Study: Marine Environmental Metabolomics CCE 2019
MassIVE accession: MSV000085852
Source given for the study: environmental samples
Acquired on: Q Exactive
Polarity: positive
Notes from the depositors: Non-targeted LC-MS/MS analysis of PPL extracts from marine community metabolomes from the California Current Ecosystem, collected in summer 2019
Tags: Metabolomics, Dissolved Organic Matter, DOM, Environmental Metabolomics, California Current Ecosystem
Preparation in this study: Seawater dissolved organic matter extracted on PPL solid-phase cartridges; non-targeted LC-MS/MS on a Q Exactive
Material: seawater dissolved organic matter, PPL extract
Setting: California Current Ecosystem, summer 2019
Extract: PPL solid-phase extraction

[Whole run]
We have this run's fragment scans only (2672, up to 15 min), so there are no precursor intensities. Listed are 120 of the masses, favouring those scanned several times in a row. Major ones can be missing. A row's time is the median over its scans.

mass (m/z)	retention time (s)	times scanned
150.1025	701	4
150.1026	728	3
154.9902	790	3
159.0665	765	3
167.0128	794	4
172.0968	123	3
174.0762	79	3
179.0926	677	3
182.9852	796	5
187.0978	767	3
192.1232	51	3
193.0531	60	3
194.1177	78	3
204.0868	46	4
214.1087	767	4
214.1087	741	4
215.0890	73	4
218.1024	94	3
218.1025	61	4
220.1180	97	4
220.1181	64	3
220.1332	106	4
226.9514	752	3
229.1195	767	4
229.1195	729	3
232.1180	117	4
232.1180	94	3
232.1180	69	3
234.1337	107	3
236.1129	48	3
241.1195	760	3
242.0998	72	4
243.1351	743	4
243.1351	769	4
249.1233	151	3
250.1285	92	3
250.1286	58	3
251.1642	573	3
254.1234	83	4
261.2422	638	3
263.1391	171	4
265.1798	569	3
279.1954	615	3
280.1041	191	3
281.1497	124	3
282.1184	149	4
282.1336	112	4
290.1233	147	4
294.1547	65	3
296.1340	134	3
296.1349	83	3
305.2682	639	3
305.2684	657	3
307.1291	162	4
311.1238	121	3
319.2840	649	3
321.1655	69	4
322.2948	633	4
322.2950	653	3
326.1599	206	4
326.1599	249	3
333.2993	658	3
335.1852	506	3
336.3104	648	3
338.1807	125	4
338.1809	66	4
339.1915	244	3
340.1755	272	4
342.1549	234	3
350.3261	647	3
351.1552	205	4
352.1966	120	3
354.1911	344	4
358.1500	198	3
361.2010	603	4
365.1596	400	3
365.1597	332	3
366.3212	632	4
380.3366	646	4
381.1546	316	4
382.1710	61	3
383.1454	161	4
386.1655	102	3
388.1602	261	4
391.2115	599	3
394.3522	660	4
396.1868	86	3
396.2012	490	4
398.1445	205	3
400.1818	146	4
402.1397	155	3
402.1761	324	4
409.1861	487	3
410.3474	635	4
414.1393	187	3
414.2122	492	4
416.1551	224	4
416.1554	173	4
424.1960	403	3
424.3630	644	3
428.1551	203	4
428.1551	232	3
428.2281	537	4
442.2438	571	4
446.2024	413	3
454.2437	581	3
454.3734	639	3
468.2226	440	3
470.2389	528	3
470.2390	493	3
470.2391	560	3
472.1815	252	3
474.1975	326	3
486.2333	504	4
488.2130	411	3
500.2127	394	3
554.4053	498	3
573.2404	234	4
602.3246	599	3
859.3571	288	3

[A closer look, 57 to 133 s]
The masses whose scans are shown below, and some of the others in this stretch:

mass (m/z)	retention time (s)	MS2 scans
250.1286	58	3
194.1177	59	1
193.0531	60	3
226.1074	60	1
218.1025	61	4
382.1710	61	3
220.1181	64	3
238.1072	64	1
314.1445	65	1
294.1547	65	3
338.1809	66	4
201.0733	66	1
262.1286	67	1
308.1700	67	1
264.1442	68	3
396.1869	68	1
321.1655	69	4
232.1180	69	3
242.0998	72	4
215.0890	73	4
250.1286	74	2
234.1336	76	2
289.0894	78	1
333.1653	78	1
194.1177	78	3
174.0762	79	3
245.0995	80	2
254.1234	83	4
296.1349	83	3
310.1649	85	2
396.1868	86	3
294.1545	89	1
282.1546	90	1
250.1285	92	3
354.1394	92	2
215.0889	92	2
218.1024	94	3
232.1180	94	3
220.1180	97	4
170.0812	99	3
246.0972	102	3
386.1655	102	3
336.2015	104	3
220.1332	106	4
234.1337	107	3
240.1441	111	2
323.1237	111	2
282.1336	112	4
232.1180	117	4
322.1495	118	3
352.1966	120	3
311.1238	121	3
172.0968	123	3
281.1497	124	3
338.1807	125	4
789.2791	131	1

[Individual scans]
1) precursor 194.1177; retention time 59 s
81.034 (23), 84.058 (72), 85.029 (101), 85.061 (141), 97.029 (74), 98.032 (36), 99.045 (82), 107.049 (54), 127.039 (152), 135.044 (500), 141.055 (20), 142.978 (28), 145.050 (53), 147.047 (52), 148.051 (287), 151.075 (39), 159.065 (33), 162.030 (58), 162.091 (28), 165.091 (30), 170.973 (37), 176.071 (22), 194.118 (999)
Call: Losses from the precursor: C3H9N to 135.044. Fragments with one fitting formula: 107.049 C7H7O+, 99.045 C5H7O2+, 97.029 C5H5O2+, 85.029 C4H5O2+.

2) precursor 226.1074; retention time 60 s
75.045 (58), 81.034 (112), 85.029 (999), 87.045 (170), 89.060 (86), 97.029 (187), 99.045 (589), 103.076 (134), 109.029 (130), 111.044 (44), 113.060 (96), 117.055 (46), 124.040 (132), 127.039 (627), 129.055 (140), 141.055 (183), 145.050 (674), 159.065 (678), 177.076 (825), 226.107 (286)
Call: Fragments with one fitting formula: 141.055 C7H9O3+, 129.055 C6H9O3+, 127.039 C6H7O3+, 124.040 C6H6NO2+, 113.060 C6H9O2+, 109.029 C6H5O2+, 103.076 C5H11O2+, 99.045 C5H7O2+, 97.029 C5H5O2+, 89.060 C4H9O2+, 87.045 C4H7O2+, 85.029 C4H5O2+, 81.034 C5H5O+, 75.045 C3H7O2+.

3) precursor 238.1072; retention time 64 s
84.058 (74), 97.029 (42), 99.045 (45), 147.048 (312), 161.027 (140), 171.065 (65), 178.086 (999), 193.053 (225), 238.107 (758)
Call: Ion C12H16NO4+, likely [M+H]+ of C12H15NO4; structure open. Estimated probability 0.88.
Assigned peaks: 238.107: C12H16NO4+ precursor; 178.086: C10H12NO2+ (loss of C2H4O2); 171.065: C8H11O4+ (loss of C4H5N); 99.045: C5H7O2+ (loss of C7H9NO2); 97.029: C5H5O2+ (loss of C7H11NO2)

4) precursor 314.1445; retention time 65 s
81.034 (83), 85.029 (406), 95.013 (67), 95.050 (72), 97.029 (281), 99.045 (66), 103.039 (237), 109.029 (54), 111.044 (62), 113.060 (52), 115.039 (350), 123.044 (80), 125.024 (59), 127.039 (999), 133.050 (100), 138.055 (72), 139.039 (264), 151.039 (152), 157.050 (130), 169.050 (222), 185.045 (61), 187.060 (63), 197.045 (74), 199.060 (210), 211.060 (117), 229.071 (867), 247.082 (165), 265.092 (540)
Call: Tentatively COC(=O)C1(OC)CC(O)C(O)C(C(O)C(O)CO)O1 or a related isomer (C11H20O9, [M+NH4]+). Estimated probability 0.50. Likely class: Organooxygen compounds.
Candidates for C11H20O9 [M+NH4]+, with the chance of each: COC(=O)C1(OC)CC(O)C(O)C(C(O)C(O)CO)O1 (20%); something else (80%)
Assigned peaks: 265.092: C10H17O8+; 247.082: C10H15O7+; 229.071: C10H13O6+; 199.060: C9H11O5+; 197.045: C9H9O5+; 187.060: C8H11O5+; 185.045: C8H9O5+; 169.050: C8H9O4+; 157.050: C7H9O4+; 151.039: C8H7O3+; 139.039: C7H7O3+; 133.050: C5H9O4+ (loss of C6H15NO5); 127.039: C6H7O3+; 125.024: C6H5O3+; 123.044: C7H7O2+; 115.039: C5H7O3+; 113.060: C6H9O2+; 111.044: C6H7O2+; 109.029: C6H5O2+; 103.039: C4H7O3+; 99.045: C5H7O2+; 97.029: C5H5O2+; 95.050: C6H7O+; 95.013: C5H3O2+; 85.029: C4H5O2+; 81.034: C5H5O+

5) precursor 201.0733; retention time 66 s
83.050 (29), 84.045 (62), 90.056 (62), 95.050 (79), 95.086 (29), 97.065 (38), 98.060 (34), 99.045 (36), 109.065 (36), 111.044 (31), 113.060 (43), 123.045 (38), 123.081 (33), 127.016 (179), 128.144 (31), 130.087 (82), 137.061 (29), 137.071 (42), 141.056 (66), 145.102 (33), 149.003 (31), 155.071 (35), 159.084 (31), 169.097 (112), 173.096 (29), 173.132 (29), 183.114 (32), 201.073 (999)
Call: Best ion formula, uncertain: C7H14NaO5+.

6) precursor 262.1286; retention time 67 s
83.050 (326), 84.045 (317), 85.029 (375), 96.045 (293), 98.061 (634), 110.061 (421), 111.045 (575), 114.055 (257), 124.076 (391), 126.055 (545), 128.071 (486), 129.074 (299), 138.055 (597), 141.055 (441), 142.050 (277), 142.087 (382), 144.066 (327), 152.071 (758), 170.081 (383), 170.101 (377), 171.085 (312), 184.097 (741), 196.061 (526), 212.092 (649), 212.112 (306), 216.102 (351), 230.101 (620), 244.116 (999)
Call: Ion C11H20NO6+, likely [M+H]+ of C11H19NO6; structure open. Estimated probability 0.73.
Assigned peaks: 212.092: C10H14NO4+; 196.061: C9H10NO4+; 184.097: C9H14NO3+ (loss of C2H6O3); 170.081: C8H12NO3+ (loss of C3H8O3); 152.071: C8H10NO2+; 144.066: C6H10NO3+ (loss of C5H10O3); 142.087: C7H12NO2+ (loss of C4H8O4); 142.050: C6H8NO3+ (loss of C5H12O3); 141.055: C7H9O3+ (loss of C4H11NO3); 138.055: C7H8NO2+; 128.071: C6H10NO2+ (loss of C5H10O4); 126.055: C6H8NO2+ (loss of C5H12O4); 124.076: C7H10NO+ (loss of C4H10O5); 114.055: C5H8NO2+ (loss of C6H12O4); 111.045: C6H7O2+ (loss of C5H13NO4); 110.061: C6H8NO+ (loss of C5H12O5); 98.061: C5H8NO+ (loss of C6H12O5); 96.045: C5H6NO+ (loss of C6H14O5); 85.029: C4H5O2+ (loss of C7H15NO4); 84.045: C4H6NO+ (loss of C7H14O5); 83.050: C5H7O+ (loss of C6H13NO5)

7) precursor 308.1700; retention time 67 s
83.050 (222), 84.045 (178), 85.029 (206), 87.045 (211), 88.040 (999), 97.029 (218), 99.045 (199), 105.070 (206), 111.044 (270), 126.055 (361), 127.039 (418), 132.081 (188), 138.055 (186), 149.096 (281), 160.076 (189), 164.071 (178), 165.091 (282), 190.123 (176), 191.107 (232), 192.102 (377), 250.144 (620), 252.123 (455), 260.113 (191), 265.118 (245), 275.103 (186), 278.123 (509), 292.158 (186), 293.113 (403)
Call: Fragments with one fitting formula: 149.096 C10H13O+, 138.055 C7H8NO2+, 126.055 C6H8NO2+, 111.044 C6H7O2+, 105.070 C8H9+, 99.045 C5H7O2+, 97.029 C5H5O2+, 88.040 C3H6NO2+, 87.045 C4H7O2+, 85.029 C4H5O2+, 84.045 C4H6NO+, 83.050 C5H7O+. Often a marker: 84.045 (glutamate or glutamine fragment); isomers are possible.

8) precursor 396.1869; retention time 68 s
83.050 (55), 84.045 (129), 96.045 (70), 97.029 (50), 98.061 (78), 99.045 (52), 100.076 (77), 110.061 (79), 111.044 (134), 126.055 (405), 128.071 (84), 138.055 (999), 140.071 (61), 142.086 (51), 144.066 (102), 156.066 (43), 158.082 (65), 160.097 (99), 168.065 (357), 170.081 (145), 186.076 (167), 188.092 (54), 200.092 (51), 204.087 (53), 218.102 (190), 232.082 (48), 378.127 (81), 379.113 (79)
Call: Tentatively COC1OC(C)C(OC2OC(CO)C(O)C(OC)C2NC(C)=O)C(O)C1O or a related isomer (C16H29NO10, [M+H]+). Estimated probability 0.51.
Assigned peaks: 232.082: C9H14NO6+ (loss of C7H16O4); 218.102: C9H16NO5+ (loss of C7H14O5); 204.087: C8H14NO5+ (loss of C8H16O5); 200.092: C9H14NO4+ (loss of C7H16O6); 188.092: C8H14NO4+; 186.076: C8H12NO4+; 170.081: C8H12NO3+; 168.065: C8H10NO3+; 160.097: C7H14NO3+; 158.082: C7H12NO3+; 156.066: C7H10NO3+; 144.066: C6H10NO3+; 142.086: C7H12NO2+; 140.071: C7H10NO2+; 138.055: C7H8NO2+; 128.071: C6H10NO2+; 126.055: C6H8NO2+; 111.044: C6H7O2+; 110.061: C6H8NO+; 100.076: C5H10NO+; 99.045: C5H7O2+; 98.061: C5H8NO+; 97.029: C5H5O2+; 96.045: C5H6NO+; 84.045: C4H6NO+; 83.050: C5H7O+

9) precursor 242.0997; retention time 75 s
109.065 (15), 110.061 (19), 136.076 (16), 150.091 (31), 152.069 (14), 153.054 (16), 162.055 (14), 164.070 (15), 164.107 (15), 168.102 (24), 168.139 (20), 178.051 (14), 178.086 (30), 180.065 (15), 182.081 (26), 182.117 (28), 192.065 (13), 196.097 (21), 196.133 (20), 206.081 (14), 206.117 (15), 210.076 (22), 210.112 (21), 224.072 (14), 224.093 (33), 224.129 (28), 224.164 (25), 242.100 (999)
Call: Best ion formula, uncertain: C9H17NNaO5+. A better scan would help confirm this.

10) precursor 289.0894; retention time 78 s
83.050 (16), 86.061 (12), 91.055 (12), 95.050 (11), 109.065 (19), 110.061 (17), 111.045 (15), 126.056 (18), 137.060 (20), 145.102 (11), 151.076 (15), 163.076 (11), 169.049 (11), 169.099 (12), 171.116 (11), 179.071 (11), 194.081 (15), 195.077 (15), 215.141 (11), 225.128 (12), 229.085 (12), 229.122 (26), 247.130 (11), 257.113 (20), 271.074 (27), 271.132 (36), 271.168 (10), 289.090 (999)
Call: The ion is C10H18NaO8+. This ion alone may not settle the call.

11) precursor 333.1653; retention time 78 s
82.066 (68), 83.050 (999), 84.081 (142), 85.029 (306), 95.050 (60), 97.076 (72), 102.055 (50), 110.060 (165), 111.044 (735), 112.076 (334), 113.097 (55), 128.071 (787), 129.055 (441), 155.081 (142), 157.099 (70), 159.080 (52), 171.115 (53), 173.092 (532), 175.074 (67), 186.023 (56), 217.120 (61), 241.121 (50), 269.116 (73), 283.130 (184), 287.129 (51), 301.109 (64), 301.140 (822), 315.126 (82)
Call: Ion C14H25N2O7+, likely [M+H]+ of C14H24N2O7; structure open. Estimated probability 0.75.
Assigned peaks: 301.140: C13H21N2O6+ (loss of CH4O); 283.130: C13H19N2O5+; 173.092: C7H13N2O3+ (loss of C7H12O4); 159.080: C11H11O+; 155.081: C7H11N2O2+ (loss of C7H14O5); 129.055: C6H9O3+; 128.071: C6H10NO2+; 113.097: C7H13O+; 112.076: C6H10NO+; 111.044: C6H7O2+; 110.060: C6H8NO+; 102.055: C4H8NO2+; 97.076: C5H9N2+; 95.050: C6H7O+; 85.029: C4H5O2+; 84.081: C5H10N+; 83.050: C5H7O+; 82.066: C5H8N+

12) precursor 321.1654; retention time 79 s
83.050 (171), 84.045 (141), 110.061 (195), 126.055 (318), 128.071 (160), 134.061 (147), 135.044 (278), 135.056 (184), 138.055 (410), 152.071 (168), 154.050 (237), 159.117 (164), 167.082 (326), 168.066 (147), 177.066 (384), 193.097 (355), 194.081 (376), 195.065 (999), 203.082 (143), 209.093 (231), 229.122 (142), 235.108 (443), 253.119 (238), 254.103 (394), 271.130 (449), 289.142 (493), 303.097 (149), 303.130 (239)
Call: Ion C13H25N2O7+, likely [M+H]+ of C13H24N2O7; structure open. Estimated probability 0.89.
Assigned peaks: 271.130: C12H19N2O5+; 254.103: C12H16NO5+; 253.119: C12H17N2O4+; 235.108: C12H15N2O3+; 209.093: C10H13N2O3+; 203.082: C11H11N2O2+; 195.065: C10H11O4+; 194.081: C10H12NO3+; 193.097: C10H13N2O2+; 168.066: C8H10NO3+; 167.082: C8H11N2O2+; 159.117: C12H15+; 154.050: C7H8NO3+; 152.071: C8H10NO2+; 138.055: C7H8NO2+; 135.056: C7H7N2O+; 135.044: C8H7O2+; 134.061: C8H8NO+; 128.071: C6H10NO2+ (loss of C7H15NO5); 126.055: C6H8NO2+ (loss of C7H17NO5); 110.061: C6H8NO+; 84.045: C4H6NO+; 83.050: C5H7O+

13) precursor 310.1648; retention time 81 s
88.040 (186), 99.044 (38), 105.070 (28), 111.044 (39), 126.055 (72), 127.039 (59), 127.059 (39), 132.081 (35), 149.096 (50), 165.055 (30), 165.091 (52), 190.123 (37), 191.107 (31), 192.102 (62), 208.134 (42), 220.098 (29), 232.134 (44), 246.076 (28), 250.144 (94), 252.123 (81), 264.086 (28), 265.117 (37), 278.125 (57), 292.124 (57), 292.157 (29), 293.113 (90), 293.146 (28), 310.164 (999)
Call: Best ion formula, uncertain: C16H24NO5+. Estimated probability 0.75.
Assigned peaks: 310.164: C16H24NO5+ precursor; 252.123: C13H18NO4+ (loss of C3H6O); 250.144: C14H20NO3+ (loss of C2H4O2); 232.134: C14H18NO2+ (loss of C2H6O3); 220.098: C12H14NO3+ (loss of C4H10O2); 208.134: C12H18NO2+ (loss of C4H6O3); 192.102: C11H14NO2+ (loss of C5H10O3); 191.107: C12H15O2+ (loss of C4H9NO3); 190.123: C12H16NO+ (loss of C4H8O4); 165.091: C10H13O2+ (loss of C6H11NO3); 165.055: C9H9O3+ (loss of C7H15NO2); 149.096: C10H13O+ (loss of C6H11NO4); 132.081: C9H10N+ (loss of C7H14O5); 127.039: C6H7O3+ (loss of C10H17NO2); 126.055: C6H8NO2+ (loss of C10H16O3); 111.044: C6H7O2+ (loss of C10H17NO3); 105.070: C8H9+; 99.044: C5H7O2+; 88.040: C3H6NO2+

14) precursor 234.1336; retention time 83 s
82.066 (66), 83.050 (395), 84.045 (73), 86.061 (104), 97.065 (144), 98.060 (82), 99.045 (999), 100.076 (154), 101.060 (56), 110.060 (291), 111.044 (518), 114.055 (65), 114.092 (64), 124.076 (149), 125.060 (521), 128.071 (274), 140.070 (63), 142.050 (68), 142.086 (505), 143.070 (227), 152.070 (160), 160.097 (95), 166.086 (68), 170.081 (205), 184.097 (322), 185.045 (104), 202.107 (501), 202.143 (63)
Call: Tentatively N-(4-hydroxy-2,5-dimethoxy-6-methyloxan-3-yl)acetamide, COC1OC(C)C(OC)C(O)C1NC(C)=O or a related isomer (C10H19NO5, [M+H]+). Estimated probability 0.51.
Assigned peaks: 202.107: C9H16NO4+ (loss of CH4O); 184.097: C9H14NO3+; 170.081: C8H12NO3+; 166.086: C9H12NO2+; 160.097: C7H14NO3+ (loss of C3H6O2); 152.070: C8H10NO2+; 143.070: C7H11O3+ (loss of C3H9NO2); 142.086: C7H12NO2+ (loss of C3H8O3); 140.070: C7H10NO2+; 128.071: C6H10NO2+ (loss of C4H10O3); 125.060: C7H9O2+; 124.076: C7H10NO+; 114.092: C6H12NO+ (loss of C4H8O4); 114.055: C5H8NO2+ (loss of C5H12O3); 111.044: C6H7O2+; 110.060: C6H8NO+; 101.060: C5H9O2+ (loss of C5H11NO3); 100.076: C5H10NO+ (loss of C5H10O4); 99.045: C5H7O2+ (loss of C5H13NO3); 98.060: C5H8NO+ (loss of C5H12O4); 97.065: C6H9O+ (loss of C4H11NO4); 86.061: C4H8NO+ (loss of C6H12O4); 84.045: C4H6NO+ (loss of C6H14O4); 83.050: C5H7O+ (loss of C5H13NO4); 82.066: C5H8N+ (loss of C5H12O5)

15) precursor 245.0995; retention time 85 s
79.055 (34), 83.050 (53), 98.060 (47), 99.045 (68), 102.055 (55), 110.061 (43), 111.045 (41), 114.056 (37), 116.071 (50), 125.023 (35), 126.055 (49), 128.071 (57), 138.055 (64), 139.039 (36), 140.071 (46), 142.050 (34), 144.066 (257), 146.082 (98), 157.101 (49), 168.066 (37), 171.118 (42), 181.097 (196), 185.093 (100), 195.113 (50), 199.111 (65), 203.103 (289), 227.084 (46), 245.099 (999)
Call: Best ion formula, uncertain: C9H18NaO6+. A better scan would help confirm this.

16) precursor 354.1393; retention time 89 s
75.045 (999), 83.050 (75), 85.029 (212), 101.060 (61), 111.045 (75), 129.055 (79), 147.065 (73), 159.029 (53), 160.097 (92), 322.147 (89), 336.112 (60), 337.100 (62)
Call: Tentatively COC1OC(C)C(O)C(O)C1OC1OC(C(=O)O)=CC(O)C1O or a related isomer (C13H20O10, [M+NH4]+). Estimated probability 0.50.
Assigned peaks: 160.097: C7H14NO3+ (loss of C6H10O7); 159.029: C6H7O5+ (loss of C7H17NO5); 147.065: C6H11O4+; 129.055: C6H9O3+; 111.045: C6H7O2+; 101.060: C5H9O2+; 85.029: C4H5O2+; 83.050: C5H7O+; 75.045: C3H7O2+

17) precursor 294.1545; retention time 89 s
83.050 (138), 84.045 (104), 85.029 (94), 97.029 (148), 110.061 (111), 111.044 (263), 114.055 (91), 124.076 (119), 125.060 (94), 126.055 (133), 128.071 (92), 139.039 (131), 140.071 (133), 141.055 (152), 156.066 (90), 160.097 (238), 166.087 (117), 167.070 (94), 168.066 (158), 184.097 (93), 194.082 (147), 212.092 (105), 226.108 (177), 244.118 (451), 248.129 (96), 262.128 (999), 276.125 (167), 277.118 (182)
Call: Ion C12H24NO7+, likely [M+H]+ of C12H23NO7; structure open. Estimated probability 0.93.
Assigned peaks: 244.118: C11H18NO5+; 226.108: C11H16NO4+; 212.092: C10H14NO4+; 194.082: C10H12NO3+; 184.097: C9H14NO3+; 167.070: C9H11O3+; 166.087: C9H12NO2+; 160.097: C7H14NO3+ (loss of C5H10O4); 156.066: C7H10NO3+; 141.055: C7H9O3+; 140.071: C7H10NO2+; 139.039: C7H7O3+; 128.071: C6H10NO2+ (loss of C6H14O5); 126.055: C6H8NO2+; 125.060: C7H9O2+; 124.076: C7H10NO+; 114.055: C5H8NO2+ (loss of C7H16O5); 111.044: C6H7O2+; 110.061: C6H8NO+; 97.029: C5H5O2+; 85.029: C4H5O2+; 84.045: C4H6NO+; 83.050: C5H7O+

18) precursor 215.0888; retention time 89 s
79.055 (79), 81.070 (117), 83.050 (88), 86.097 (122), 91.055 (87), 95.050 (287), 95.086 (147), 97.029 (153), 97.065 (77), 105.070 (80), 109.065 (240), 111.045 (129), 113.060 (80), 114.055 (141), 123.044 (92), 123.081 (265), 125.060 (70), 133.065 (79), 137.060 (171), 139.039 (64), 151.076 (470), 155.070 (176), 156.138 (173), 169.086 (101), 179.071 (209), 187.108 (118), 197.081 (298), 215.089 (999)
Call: Fragments with one fitting formula: 139.039 C7H7O3+, 105.070 C8H9+, 91.055 C7H7+, 79.055 C6H7+. Often a marker: 91.055 (benzyl or tropylium); isomers are possible.

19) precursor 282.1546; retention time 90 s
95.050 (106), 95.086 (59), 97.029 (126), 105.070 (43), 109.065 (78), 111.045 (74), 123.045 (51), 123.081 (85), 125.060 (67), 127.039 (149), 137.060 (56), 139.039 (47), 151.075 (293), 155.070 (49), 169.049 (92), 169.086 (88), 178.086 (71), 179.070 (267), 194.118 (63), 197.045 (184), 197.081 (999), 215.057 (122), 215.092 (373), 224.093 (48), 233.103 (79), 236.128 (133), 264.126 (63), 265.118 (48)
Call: Best ion formula, uncertain: C11H24NO7+. Estimated probability 0.76.
Assigned peaks: 233.103: C10H17O6+; 215.092: C10H15O5+; 197.081: C10H13O4+; 179.070: C10H11O3+; 169.086: C9H13O3+; 169.049: C8H9O4+; 155.070: C8H11O3+; 151.075: C9H11O2+; 139.039: C7H7O3+; 137.060: C8H9O2+; 127.039: C6H7O3+; 125.060: C7H9O2+; 123.081: C8H11O+; 123.045: C7H7O2+; 111.045: C6H7O2+; 109.065: C7H9O+; 105.070: C8H9+; 97.029: C5H5O2+; 95.086: C7H11+; 95.050: C6H7O+

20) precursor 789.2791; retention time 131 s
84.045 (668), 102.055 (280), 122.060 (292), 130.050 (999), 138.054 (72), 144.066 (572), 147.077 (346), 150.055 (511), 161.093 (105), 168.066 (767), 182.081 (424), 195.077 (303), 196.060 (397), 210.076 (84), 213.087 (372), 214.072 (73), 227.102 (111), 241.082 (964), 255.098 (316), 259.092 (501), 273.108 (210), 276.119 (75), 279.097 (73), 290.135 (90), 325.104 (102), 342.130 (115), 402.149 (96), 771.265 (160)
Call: Best ion formula, uncertain: C31H45N6O18+. Estimated probability 0.50.
Assigned peaks: 290.135: C11H20N3O6+; 276.119: C10H18N3O6+; 273.108: C11H17N2O6+; 259.092: C10H15N2O6+; 255.098: C11H15N2O5+; 241.082: C10H13N2O5+; 227.102: C10H15N2O4+; 213.087: C9H13N2O4+; 210.076: C10H12NO4+; 196.060: C9H10NO4+; 195.077: C9H11N2O3+; 182.081: C9H12NO3+; 168.066: C8H10NO3+; 161.093: C6H13N2O3+; 150.055: C8H8NO2+; 147.077: C5H11N2O3+; 144.066: C6H10NO3+; 138.054: C7H8NO2+; 130.050: C5H8NO3+; 122.060: C7H8NO+; 102.055: C4H8NO2+; 84.045: C4H6NO+

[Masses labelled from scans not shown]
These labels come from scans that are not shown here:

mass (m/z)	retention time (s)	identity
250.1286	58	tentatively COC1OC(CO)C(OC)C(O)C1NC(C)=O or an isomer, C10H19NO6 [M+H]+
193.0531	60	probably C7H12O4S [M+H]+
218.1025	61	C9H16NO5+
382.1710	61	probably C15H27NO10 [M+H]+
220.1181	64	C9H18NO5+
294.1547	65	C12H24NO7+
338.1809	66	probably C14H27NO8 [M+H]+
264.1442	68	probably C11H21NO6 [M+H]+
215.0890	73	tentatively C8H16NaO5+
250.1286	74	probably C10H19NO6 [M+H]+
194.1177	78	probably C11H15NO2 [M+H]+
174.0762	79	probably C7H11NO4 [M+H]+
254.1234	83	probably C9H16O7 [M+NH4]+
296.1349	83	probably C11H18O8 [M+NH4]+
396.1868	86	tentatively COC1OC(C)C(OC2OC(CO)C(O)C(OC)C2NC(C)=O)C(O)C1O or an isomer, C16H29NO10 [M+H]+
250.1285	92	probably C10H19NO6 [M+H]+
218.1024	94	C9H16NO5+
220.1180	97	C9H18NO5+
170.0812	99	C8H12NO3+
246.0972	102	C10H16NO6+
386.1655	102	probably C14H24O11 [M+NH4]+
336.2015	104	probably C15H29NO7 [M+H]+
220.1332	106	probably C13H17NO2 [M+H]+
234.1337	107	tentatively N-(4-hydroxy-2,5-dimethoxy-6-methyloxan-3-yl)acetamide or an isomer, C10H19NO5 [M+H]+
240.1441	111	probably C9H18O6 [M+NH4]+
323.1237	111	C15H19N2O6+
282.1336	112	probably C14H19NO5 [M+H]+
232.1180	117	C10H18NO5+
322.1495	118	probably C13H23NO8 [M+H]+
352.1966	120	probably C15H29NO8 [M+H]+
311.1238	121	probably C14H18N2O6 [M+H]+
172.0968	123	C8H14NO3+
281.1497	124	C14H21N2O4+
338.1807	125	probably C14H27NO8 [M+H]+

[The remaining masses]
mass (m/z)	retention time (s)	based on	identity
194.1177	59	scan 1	unassigned
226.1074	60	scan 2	unassigned
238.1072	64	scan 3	probably C12H15NO4 [M+H]+
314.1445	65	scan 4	tentatively COC(=O)C1(OC)CC(O)C(O)C(C(O)C(O)CO)O1 or an isomer, C11H20O9 [M+NH4]+
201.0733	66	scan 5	tentatively C7H14NaO5+
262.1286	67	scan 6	probably C11H19NO6 [M+H]+
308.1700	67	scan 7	unassigned
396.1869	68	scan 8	tentatively COC1OC(C)C(OC2OC(CO)C(O)C(OC)C2NC(C)=O)C(O)C1O or an isomer, C16H29NO10 [M+H]+
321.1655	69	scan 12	probably C13H24N2O7 [M+H]+
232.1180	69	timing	probably [M+H-H2O]+ of the molecule that gives 250.1286 (C10H19NO6)
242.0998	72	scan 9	tentatively C9H17NNaO5+
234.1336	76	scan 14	tentatively N-(4-hydroxy-2,5-dimethoxy-6-methyloxan-3-yl)acetamide or an isomer, C10H19NO5 [M+H]+
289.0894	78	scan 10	probably C10H18NaO8+
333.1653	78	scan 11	probably C14H24N2O7 [M+H]+
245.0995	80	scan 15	tentatively C9H18NaO6+
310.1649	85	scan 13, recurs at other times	tentatively C16H24NO5+ (perhaps background, or a peak's tail)
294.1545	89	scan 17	probably C12H23NO7 [M+H]+
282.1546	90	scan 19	tentatively C11H24NO7+
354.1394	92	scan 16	tentatively COC1OC(C)C(O)C(O)C1OC1OC(C(=O)O)=CC(O)C1O or an isomer, C13H20O10 [M+NH4]+
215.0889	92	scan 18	unassigned
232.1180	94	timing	probably [M+H-H2O]+ of the molecule that gives 250.1285 (C10H19NO6)
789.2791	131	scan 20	tentatively C31H45N6O18+

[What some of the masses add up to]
- At 74 s, 2 masses probably come from one molecule, C10H19NO6: 250.1286 [M+H]+ and 232.1180 [M+H-H2O]+.
- At 92 s, 2 masses probably come from one molecule, C10H19NO6: 250.1285 [M+H]+ and 232.1180 [M+H-H2O]+.